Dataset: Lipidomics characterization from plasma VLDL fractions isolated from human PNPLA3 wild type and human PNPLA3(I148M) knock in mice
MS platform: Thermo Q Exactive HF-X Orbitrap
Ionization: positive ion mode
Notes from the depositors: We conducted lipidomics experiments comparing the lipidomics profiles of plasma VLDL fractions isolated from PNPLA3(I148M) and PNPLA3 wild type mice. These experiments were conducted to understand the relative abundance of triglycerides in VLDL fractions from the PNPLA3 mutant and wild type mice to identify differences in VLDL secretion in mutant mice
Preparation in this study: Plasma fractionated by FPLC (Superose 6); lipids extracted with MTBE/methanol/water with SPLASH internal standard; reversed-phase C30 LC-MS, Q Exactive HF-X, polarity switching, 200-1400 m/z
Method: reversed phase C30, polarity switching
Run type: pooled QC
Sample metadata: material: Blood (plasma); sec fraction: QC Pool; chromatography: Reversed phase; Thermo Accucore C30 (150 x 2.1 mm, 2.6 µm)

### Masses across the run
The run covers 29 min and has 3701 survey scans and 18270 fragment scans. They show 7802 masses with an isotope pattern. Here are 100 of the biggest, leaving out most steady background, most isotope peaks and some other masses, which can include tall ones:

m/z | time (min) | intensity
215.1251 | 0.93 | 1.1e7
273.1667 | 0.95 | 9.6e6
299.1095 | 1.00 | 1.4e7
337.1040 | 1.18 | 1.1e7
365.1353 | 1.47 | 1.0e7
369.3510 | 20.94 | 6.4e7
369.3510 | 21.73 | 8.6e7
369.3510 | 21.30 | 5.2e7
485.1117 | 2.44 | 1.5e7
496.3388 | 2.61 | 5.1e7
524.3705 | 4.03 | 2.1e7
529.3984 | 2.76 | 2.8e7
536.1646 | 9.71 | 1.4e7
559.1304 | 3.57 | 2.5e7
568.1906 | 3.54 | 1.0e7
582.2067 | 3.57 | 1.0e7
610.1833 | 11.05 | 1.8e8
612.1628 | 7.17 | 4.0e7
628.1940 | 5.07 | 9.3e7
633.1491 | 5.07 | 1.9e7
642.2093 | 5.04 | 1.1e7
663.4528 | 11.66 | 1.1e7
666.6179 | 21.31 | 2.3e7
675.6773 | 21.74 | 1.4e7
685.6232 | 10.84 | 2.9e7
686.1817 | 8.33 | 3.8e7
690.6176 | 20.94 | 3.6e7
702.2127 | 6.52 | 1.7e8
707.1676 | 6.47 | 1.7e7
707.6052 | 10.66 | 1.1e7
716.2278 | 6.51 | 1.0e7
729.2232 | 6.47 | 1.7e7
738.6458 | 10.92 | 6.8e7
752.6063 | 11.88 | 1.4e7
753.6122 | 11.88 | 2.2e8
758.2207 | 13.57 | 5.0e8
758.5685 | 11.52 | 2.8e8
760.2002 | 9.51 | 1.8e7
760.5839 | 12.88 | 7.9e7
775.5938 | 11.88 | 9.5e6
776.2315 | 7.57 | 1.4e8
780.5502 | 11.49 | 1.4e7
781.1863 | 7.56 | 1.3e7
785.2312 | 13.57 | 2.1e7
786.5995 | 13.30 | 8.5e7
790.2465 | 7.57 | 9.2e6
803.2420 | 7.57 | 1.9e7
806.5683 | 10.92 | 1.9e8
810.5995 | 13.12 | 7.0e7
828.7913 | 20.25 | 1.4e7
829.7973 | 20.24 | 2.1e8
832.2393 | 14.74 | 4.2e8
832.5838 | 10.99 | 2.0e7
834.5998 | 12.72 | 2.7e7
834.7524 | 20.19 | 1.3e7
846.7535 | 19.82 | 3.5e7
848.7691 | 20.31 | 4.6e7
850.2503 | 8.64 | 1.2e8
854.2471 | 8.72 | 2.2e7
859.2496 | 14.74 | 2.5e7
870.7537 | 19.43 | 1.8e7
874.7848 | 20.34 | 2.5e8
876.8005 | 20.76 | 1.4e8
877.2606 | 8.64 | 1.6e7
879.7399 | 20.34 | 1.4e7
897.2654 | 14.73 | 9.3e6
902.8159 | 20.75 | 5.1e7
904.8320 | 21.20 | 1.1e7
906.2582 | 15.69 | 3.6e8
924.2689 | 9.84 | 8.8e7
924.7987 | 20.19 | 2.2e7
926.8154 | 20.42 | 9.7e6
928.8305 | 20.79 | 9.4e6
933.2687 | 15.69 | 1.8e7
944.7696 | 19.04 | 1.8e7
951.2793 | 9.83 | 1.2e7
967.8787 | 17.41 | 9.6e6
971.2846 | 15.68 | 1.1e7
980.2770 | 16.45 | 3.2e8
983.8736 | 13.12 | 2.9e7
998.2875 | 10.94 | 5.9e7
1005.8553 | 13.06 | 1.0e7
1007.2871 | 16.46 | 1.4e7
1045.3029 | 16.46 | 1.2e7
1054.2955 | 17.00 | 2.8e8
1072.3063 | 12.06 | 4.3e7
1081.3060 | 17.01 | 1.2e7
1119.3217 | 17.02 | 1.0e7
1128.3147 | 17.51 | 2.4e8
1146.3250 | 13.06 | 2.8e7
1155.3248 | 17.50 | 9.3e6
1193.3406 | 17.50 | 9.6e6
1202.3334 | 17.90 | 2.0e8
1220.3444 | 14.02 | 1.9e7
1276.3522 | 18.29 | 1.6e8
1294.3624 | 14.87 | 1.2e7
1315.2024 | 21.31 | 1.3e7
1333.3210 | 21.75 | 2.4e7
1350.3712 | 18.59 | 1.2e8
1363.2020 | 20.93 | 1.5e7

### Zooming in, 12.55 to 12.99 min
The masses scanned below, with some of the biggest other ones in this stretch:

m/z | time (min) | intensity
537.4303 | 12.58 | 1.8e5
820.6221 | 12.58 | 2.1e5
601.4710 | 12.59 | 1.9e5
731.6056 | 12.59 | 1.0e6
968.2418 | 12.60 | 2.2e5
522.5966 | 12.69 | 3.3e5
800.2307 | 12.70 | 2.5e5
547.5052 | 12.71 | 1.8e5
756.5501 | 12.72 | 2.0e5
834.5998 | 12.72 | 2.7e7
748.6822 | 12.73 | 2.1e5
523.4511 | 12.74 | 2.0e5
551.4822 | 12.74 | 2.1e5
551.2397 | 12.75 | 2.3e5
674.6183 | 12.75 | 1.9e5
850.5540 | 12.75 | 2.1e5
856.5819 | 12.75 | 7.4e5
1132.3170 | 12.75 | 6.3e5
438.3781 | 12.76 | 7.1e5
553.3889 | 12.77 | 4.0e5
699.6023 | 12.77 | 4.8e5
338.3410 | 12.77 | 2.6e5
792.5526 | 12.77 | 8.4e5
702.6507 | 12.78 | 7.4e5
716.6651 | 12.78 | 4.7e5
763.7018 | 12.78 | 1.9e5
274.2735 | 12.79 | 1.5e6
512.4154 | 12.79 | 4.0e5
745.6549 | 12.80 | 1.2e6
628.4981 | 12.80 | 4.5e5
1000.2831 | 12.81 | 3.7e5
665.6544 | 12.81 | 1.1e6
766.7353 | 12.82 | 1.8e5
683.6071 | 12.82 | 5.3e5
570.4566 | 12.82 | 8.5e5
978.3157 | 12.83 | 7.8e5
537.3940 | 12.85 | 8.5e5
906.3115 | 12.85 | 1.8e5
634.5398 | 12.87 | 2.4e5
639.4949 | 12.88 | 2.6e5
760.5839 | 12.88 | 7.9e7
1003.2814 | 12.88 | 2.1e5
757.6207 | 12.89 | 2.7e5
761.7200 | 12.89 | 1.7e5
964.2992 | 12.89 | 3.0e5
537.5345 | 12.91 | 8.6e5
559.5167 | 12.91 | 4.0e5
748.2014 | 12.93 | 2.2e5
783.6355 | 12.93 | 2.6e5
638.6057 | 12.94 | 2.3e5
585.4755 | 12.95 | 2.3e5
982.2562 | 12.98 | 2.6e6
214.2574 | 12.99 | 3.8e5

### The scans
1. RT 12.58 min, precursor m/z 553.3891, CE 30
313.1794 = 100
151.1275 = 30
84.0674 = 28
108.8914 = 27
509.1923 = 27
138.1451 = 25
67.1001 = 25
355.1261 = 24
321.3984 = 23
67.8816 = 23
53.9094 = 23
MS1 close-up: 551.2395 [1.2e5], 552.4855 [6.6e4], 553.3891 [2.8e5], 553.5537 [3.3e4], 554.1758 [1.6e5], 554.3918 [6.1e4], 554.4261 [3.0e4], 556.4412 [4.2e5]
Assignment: Best ion formula, uncertain: C30H58NaO5S+. Another ion of the same compound would help confirm this. Some main peaks are unassigned, so the spectrum may be mixed.

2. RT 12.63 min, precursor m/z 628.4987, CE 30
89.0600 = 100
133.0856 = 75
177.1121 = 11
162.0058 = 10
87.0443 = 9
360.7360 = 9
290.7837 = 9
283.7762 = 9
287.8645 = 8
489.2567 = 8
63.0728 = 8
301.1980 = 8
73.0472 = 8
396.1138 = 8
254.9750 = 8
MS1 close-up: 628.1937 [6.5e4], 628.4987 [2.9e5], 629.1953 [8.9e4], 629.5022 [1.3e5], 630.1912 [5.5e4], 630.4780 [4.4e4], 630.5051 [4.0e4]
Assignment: Best ion formula, uncertain: C32H70NO10+. The call may need more than this one scan. Confidence 0.82.
Ranked candidates for C32H66O10 [M+NH4]+: CCCCCCCCOCC(C)OCC(C)OCC(C)OCC(C)OCC(C)OCC(C)OCCOCCOCCO (in silico) 0.15; none of these 0.85
Fragment ions: 177.1121: C8H17O4+; 133.0856: C6H13O3+; 89.0600: C4H9O2+; 87.0443: C4H7O2+

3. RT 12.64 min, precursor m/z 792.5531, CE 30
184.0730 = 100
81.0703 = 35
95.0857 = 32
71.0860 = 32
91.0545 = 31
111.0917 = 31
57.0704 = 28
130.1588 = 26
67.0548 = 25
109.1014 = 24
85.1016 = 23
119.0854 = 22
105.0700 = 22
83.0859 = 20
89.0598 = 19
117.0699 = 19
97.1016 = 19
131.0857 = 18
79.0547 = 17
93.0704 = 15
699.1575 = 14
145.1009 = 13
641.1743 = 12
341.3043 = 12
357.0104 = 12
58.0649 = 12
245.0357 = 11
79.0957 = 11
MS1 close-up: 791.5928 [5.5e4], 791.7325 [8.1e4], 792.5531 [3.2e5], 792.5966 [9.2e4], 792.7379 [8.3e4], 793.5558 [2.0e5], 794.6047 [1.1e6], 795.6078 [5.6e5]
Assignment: Composition C45H79NO8P+; not identified further. A better scan would help confirm this. Confidence 0.97.
Fragment ions: 341.3043: C21H41O3+; 245.0357: C13H10O3P+; 184.0730: C5H15NO4P+; 145.1009: C11H13+; 131.0857: C10H11+; 130.1588: C8H20N+; 119.0854: C9H11+; 117.0699: C9H9+; 109.1014: C8H13+; 105.0700: C8H9+; 97.1016: C7H13+; 95.0857: C7H11+; 93.0704: C7H9+; 91.0545: C7H7+; 85.1016: C6H13+; 83.0859: C6H11+; 81.0703: C6H9+; 79.0547: C6H7+; 71.0860: C5H11+; 67.0548: C5H7+; 58.0649: C3H8N+; 57.0704: C4H9+

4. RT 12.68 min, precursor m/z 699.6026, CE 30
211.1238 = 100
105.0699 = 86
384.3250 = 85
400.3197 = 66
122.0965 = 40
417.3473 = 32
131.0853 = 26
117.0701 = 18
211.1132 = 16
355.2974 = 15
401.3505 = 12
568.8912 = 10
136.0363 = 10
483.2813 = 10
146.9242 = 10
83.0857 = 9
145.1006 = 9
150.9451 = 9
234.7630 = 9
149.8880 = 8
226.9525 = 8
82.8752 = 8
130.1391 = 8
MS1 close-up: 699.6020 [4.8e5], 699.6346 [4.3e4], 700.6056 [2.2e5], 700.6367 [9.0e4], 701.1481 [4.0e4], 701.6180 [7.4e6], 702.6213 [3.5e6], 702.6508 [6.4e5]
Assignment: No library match. Formula candidates: C44H79N2O4+ 0.74. If right, neutral C44H78N2O4, [M+H]+. If C44H79N2O4+: assigned product ions: 417.3473 C26H45N2O2+, 211.1238 C14H15N2+, 145.1006 C11H13+, 131.0853 C10H11+, 122.0965 C8H12N+, 117.0701 C9H9+, 105.0699 C8H9+, 83.0857 C6H11+.

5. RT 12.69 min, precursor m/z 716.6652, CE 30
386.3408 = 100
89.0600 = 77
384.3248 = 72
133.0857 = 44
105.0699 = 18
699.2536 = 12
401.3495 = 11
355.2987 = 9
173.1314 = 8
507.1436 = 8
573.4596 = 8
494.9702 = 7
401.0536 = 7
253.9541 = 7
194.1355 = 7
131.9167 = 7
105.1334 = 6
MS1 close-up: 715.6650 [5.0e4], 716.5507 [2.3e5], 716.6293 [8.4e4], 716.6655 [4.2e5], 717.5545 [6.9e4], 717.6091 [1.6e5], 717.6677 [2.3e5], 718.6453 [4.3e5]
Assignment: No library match. Formula: undetermined. By mass alone: 133.0857 C6H13O3+, 105.0699 C8H9+, 89.0600 C4H9O2+. Often a marker: 133.0857 (polyethylene glycol unit), 89.0600 (polyethylene glycol unit); isomers are possible.

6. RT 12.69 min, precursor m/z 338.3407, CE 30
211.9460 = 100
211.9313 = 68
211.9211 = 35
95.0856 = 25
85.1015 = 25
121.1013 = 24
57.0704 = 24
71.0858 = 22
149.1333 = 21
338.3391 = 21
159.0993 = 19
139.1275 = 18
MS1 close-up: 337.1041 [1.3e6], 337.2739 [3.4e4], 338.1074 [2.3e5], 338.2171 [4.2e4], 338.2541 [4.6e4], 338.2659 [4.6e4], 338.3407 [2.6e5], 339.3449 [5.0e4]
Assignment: Best ion formula, uncertain: C22H44NO+. The call may need more than this one scan. Some main peaks are unassigned, so the spectrum may be mixed. The spectrum may be mixed.

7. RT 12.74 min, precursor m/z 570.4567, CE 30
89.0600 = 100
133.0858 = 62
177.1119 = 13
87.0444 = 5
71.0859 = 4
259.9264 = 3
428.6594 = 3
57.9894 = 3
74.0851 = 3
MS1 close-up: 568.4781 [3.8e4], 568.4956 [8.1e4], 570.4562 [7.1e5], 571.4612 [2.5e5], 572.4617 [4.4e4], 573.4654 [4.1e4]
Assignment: Ion C29H64NO9+, likely [M+NH4]+ of C29H60O9; structure open. Confidence 0.94.
Ranked candidates for C29H60O9 [M+NH4]+: CCCCCCCCCCCC(C)OCCOCCOCCOCCOCCOCCOCCOCCO 0.26; CCCCCCCCCCCCCOCCOCCOCCOCCOCCOCCOCCOCCO 0.14; CCCCCCCCCCC(CC)OCCOCCOCCOCCOCCOCCOCCOCCO (in silico) 0.04; CCCCCCC(CCCCCC)OCCOCCOCCOCCOCCOCCOCCOCCO (in silico) 0.03; none of these 0.53
Fragment ions: 177.1119: C8H17O4+; 133.0858: C6H13O3+; 89.0600: C4H9O2+; 87.0444: C4H7O2+; 71.0859: C5H11+

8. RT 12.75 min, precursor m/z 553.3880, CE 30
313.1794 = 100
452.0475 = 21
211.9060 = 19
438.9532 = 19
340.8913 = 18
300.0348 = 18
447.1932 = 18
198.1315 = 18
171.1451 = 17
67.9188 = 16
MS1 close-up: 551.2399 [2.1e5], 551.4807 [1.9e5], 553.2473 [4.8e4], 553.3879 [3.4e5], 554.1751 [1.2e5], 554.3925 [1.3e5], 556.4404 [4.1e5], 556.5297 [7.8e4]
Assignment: Composition C30H58NaO5S+; not identified further. Another ion of the same compound would help confirm this. Some main peaks are unassigned, so the spectrum may be mixed.

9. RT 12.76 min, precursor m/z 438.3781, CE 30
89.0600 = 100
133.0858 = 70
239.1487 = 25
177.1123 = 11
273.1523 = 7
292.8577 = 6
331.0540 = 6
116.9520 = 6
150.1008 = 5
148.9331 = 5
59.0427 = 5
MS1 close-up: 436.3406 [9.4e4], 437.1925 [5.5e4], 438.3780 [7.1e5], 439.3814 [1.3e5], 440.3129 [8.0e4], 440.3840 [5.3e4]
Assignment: Ion C23H52NO6+, likely [M+NH4]+ of C23H48O6; structure open. Confidence 0.87.
Ranked candidates for C23H48O6 [M+NH4]+: 2-[2-[2-[2-(2-tridecoxyethoxy)ethoxy]ethoxy]ethoxy]ethanol, CCCCCCCCCCCCCOCCOCCOCCOCCOCCO 0.13; CCCCCCCCCCCC(C)OCCOCCOCCOCCOCCO (in silico) 0.08; CCCCCCCC(CCCCC)OCCOCCOCCOCCOCCO 0.03; none of these 0.76
Fragment ions: 239.1487: C10H23O6+ loss of C13H29N

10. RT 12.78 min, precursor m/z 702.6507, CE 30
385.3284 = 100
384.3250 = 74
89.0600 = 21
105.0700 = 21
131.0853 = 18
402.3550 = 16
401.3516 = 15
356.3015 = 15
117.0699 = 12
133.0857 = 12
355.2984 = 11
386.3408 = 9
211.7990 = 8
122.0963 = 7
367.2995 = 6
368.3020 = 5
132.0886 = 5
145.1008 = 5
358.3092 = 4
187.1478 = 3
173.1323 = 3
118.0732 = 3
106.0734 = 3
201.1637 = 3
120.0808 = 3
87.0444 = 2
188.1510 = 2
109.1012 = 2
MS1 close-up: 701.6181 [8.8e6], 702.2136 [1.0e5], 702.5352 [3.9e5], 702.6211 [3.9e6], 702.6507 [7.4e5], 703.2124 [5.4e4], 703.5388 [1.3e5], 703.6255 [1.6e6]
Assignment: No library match. Formula: undetermined. By mass alone: 133.0857 C6H13O3+, 131.0853 C10H11+, 122.0963 C8H12N+, 117.0699 C9H9+, 105.0700 C8H9+, 89.0600 C4H9O2+. Often a marker: 89.0600 (polyethylene glycol unit); isomers are possible. The spectrum may be mixed.

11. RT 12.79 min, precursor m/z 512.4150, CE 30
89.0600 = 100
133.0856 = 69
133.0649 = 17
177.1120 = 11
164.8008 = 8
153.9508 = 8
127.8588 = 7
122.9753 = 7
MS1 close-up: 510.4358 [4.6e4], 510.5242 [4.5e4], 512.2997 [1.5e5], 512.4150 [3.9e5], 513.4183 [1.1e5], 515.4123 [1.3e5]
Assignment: [M+NH4]+ of C26H54O8; a weak lead is Dodecylheptaglycol, CCCCCCCCCCCCOCCOCCOCCOCCOCCOCCOCCO or something close to it. Confidence 0.52. Class: Organooxygen compounds.
Ranked candidates for C26H54O8 [M+NH4]+: Dodecylheptaglycol, CCCCCCCCCCCCOCCOCCOCCOCCOCCOCCOCCO 0.33; none of these 0.67
Fragment ions: 177.1120: C8H17O4+; 133.0856: C6H13O3+; 133.0649: C9H9O+; 89.0600: C4H9O2+

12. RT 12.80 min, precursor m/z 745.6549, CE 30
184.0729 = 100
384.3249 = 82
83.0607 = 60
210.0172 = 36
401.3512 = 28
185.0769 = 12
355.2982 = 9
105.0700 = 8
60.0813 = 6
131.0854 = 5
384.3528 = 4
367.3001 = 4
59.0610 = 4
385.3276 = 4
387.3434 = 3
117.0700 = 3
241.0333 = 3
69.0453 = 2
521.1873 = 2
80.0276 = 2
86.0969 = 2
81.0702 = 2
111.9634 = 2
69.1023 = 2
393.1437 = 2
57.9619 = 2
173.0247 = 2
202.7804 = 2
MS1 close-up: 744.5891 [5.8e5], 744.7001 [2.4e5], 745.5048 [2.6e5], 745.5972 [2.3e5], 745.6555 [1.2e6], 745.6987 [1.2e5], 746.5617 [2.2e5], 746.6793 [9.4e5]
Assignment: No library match. Formula: undetermined. By mass alone: 131.0854 C10H11+, 105.0700 C8H9+, 83.0607 C4H7N2+, 60.0813 C3H10N+.

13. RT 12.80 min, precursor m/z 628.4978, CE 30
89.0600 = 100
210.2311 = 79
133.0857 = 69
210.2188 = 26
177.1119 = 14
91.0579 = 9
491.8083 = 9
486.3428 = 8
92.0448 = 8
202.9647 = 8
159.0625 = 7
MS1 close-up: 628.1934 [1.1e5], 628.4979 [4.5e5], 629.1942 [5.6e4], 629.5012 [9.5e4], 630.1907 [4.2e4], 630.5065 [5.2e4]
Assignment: Best ion formula, uncertain: C32H70NO10+. Confidence 0.55.
Ranked candidates for C32H66O10 [M+NH4]+: CCCCCCCCCCCCCCOCCOCCOCCOCCOCCOCCOCCOCCOCCO 0.39; none of these 0.61
Fragment ions: 177.1119: C8H17O4+; 133.0857: C6H13O3+; 89.0600: C4H9O2+

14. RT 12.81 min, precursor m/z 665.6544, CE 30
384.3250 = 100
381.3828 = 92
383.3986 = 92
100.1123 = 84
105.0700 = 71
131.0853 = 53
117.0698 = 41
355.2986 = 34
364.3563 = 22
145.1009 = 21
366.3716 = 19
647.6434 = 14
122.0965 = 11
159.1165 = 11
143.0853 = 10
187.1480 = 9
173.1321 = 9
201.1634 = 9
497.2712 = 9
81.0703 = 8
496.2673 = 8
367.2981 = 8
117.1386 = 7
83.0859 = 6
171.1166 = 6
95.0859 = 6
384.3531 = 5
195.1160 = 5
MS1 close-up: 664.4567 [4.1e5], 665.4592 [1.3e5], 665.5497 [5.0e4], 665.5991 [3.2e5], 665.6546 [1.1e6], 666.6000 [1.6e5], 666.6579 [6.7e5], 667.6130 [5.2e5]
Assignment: Ion C42H85N2O3+, likely [M+H]+ of C42H84N2O3; structure open.

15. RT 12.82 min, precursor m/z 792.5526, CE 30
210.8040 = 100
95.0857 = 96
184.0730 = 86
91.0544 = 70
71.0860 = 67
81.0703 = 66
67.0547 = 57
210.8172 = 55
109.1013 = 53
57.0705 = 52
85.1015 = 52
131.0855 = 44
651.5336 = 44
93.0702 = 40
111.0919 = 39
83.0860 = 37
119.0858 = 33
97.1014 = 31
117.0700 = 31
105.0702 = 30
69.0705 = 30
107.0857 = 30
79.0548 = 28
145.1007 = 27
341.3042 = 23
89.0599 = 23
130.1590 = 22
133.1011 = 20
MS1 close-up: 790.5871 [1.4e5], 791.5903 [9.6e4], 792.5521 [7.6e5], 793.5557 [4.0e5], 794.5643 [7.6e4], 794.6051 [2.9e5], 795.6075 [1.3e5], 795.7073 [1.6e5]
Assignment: Composition C45H79NO8P+; not identified further. Confidence 0.99.
Fragment ions: 184.0730: C5H15NO4P+; 145.1007: C11H13+; 133.1011: C10H13+; 131.0855: C10H11+; 130.1590: C8H20N+; 119.0858: C9H11+; 117.0700: C9H9+; 109.1013: C8H13+; 107.0857: C8H11+; 105.0702: C8H9+; 97.1014: C7H13+; 95.0857: C7H11+; 93.0702: C7H9+; 91.0544: C7H7+; 85.1015: C6H13+; 83.0860: C6H11+; 81.0703: C6H9+; 79.0548: C6H7+; 71.0860: C5H11+; 69.0705: C5H9+; 67.0547: C5H7+; 57.0705: C4H9+

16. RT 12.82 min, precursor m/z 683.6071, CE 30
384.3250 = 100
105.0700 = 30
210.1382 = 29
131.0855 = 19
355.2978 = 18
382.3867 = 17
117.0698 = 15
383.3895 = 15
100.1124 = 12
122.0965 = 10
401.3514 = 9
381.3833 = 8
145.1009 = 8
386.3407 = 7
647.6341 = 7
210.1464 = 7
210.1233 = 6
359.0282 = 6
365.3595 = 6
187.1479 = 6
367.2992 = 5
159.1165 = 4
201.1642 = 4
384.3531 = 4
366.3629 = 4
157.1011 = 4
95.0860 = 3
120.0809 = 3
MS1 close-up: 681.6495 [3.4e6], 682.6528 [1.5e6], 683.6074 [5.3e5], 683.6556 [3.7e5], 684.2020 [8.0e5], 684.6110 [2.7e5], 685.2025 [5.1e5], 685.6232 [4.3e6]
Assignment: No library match. Formula: undetermined. By mass alone: 145.1009 C11H13+, 131.0855 C10H11+, 122.0965 C8H12N+, 117.0698 C9H9+, 105.0700 C8H9+, 100.1124 C6H14N+.

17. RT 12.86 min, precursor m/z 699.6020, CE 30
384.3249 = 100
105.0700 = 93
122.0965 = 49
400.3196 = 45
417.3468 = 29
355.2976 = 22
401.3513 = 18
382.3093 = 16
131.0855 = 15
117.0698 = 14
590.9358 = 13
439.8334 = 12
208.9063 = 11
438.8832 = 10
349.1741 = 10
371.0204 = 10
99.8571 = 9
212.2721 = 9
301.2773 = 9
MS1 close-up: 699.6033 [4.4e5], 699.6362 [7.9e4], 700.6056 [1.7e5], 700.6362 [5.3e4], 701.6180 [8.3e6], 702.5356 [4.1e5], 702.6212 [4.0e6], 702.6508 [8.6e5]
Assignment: Best ion formula, uncertain: C44H79N2O4+. Confidence 0.64.
Ranked candidates for C44H78N2O4 [M+H]+: CCCCCCC(O)CC=CCCCCCCCC(=O)NCc1cccc(CNC(=O)CCCCCCCCCCC(O)CCCCCC)c1 (in silico) 0.15; none of these 0.85
Fragment ions: 417.3468: C26H45N2O2+; 131.0855: C10H11+; 122.0965: C8H12N+; 117.0698: C9H9+; 105.0700: C8H9+

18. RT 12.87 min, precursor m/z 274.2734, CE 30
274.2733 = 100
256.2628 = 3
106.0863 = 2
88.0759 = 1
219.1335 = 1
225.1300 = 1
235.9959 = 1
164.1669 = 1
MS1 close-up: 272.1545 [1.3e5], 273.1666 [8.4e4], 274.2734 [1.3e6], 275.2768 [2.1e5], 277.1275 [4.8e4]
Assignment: Composition C16H36NO2+; not identified further.

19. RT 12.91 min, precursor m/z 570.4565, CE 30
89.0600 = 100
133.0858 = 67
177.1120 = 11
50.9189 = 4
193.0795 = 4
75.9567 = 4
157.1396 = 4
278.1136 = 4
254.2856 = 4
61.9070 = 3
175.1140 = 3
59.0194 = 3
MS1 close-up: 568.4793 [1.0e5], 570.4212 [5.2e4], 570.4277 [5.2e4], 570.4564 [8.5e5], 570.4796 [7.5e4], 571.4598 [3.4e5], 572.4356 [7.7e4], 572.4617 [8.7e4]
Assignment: Ion C29H64NO9+, likely [M+NH4]+ of C29H60O9; structure open. Confidence 0.93.
Ranked candidates for C29H60O9 [M+NH4]+: CCCCCCCCCCCC(C)OCCOCCOCCOCCOCCOCCOCCOCCO 0.26; CCCCCCCCCCCCCOCCOCCOCCOCCOCCOCCOCCOCCO 0.14; CCCCCCCCCCC(CC)OCCOCCOCCOCCOCCOCCOCCOCCO (in silico) 0.04; CCCCCCC(CCCCCC)OCCOCCOCCOCCOCCOCCOCCOCCO (in silico) 0.03; none of these 0.53
Fragment ions: 177.1120: C8H17O4+; 133.0858: C6H13O3+; 89.0600: C4H9O2+

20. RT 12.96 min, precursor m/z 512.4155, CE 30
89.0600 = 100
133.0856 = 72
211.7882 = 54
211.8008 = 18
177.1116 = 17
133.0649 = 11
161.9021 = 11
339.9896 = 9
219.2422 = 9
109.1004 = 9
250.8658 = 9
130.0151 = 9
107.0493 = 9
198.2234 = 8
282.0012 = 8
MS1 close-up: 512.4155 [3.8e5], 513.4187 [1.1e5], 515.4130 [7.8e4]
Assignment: [M+NH4]+ of C26H54O8; a weak lead is Dodecylheptaglycol, CCCCCCCCCCCCOCCOCCOCCOCCOCCOCCOCCO or something close to it. A better scan would help confirm this. Confidence 0.51.
Fragment ions: 177.1116: C8H17O4+; 133.0856: C6H13O3+; 133.0649: C9H9O+; 109.1004: C8H13+; 107.0493: C7H7O+; 89.0600: C4H9O2+

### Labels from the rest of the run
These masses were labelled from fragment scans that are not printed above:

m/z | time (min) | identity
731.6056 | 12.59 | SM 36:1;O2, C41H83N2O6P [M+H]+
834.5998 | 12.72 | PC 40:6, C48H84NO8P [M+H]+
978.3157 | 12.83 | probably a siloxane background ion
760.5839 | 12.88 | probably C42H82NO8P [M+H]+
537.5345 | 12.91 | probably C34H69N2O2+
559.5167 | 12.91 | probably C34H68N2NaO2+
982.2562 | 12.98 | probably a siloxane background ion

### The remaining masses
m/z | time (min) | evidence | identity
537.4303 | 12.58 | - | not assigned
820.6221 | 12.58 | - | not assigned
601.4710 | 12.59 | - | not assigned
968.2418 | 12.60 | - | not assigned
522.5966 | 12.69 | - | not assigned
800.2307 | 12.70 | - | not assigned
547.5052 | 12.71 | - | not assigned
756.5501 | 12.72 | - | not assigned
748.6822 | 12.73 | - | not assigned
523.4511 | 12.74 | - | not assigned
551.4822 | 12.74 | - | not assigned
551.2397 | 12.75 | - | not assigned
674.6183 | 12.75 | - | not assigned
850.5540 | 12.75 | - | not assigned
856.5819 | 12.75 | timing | probably [M+Na]+ of the molecule that gives 834.5998 (PC 40:6)
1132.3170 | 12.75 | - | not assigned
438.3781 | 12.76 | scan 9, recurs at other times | probably C23H48O6 [M+NH4]+ (perhaps background, or a peak's tail)
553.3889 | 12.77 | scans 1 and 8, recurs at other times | tentatively C30H58NaO5S+ (the spectrum may be mixed) (perhaps background, or a peak's tail)
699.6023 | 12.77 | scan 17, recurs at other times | tentatively C44H79N2O4+ (perhaps background, or a peak's tail)
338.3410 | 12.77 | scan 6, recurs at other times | tentatively C22H44NO+ (the spectrum may be mixed) (perhaps background, or a peak's tail)
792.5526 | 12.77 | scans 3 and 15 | probably C45H79NO8P+
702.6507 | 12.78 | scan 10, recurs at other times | not assigned (perhaps background, or a peak's tail)
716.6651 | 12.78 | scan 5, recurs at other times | not assigned (perhaps background, or a peak's tail)
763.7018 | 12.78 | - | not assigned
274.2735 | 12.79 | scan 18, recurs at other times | probably C16H36NO2+ (perhaps background, or a peak's tail)
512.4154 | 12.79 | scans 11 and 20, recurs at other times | tentatively Dodecylheptaglycol or an isomer, C26H54O8 [M+NH4]+, usually a lab contaminant (perhaps background, or a peak's tail)
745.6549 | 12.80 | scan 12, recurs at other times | not assigned (perhaps background, or a peak's tail)
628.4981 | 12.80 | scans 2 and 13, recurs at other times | tentatively C32H70NO10+ (perhaps background, or a peak's tail)
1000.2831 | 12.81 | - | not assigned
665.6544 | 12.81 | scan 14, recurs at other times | probably C42H84N2O3 [M+H]+ (perhaps background, or a peak's tail)
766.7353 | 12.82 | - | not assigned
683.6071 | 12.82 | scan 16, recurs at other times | not assigned (perhaps background, or a peak's tail)
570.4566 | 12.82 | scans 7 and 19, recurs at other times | probably C29H60O9 [M+NH4]+ (perhaps background, or a peak's tail)
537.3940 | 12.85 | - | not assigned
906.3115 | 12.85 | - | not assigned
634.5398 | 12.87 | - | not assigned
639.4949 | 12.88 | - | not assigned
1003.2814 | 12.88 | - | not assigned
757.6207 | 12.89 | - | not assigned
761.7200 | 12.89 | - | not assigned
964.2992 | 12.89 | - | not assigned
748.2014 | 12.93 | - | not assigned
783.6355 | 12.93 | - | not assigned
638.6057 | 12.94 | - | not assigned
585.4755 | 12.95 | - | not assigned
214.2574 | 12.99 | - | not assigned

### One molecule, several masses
- At 12.72 min, 2 masses probably come from one molecule, PC 40:6 (C48H84NO8P): 834.5998 [M+H]+ and 856.5819 [M+Na]+.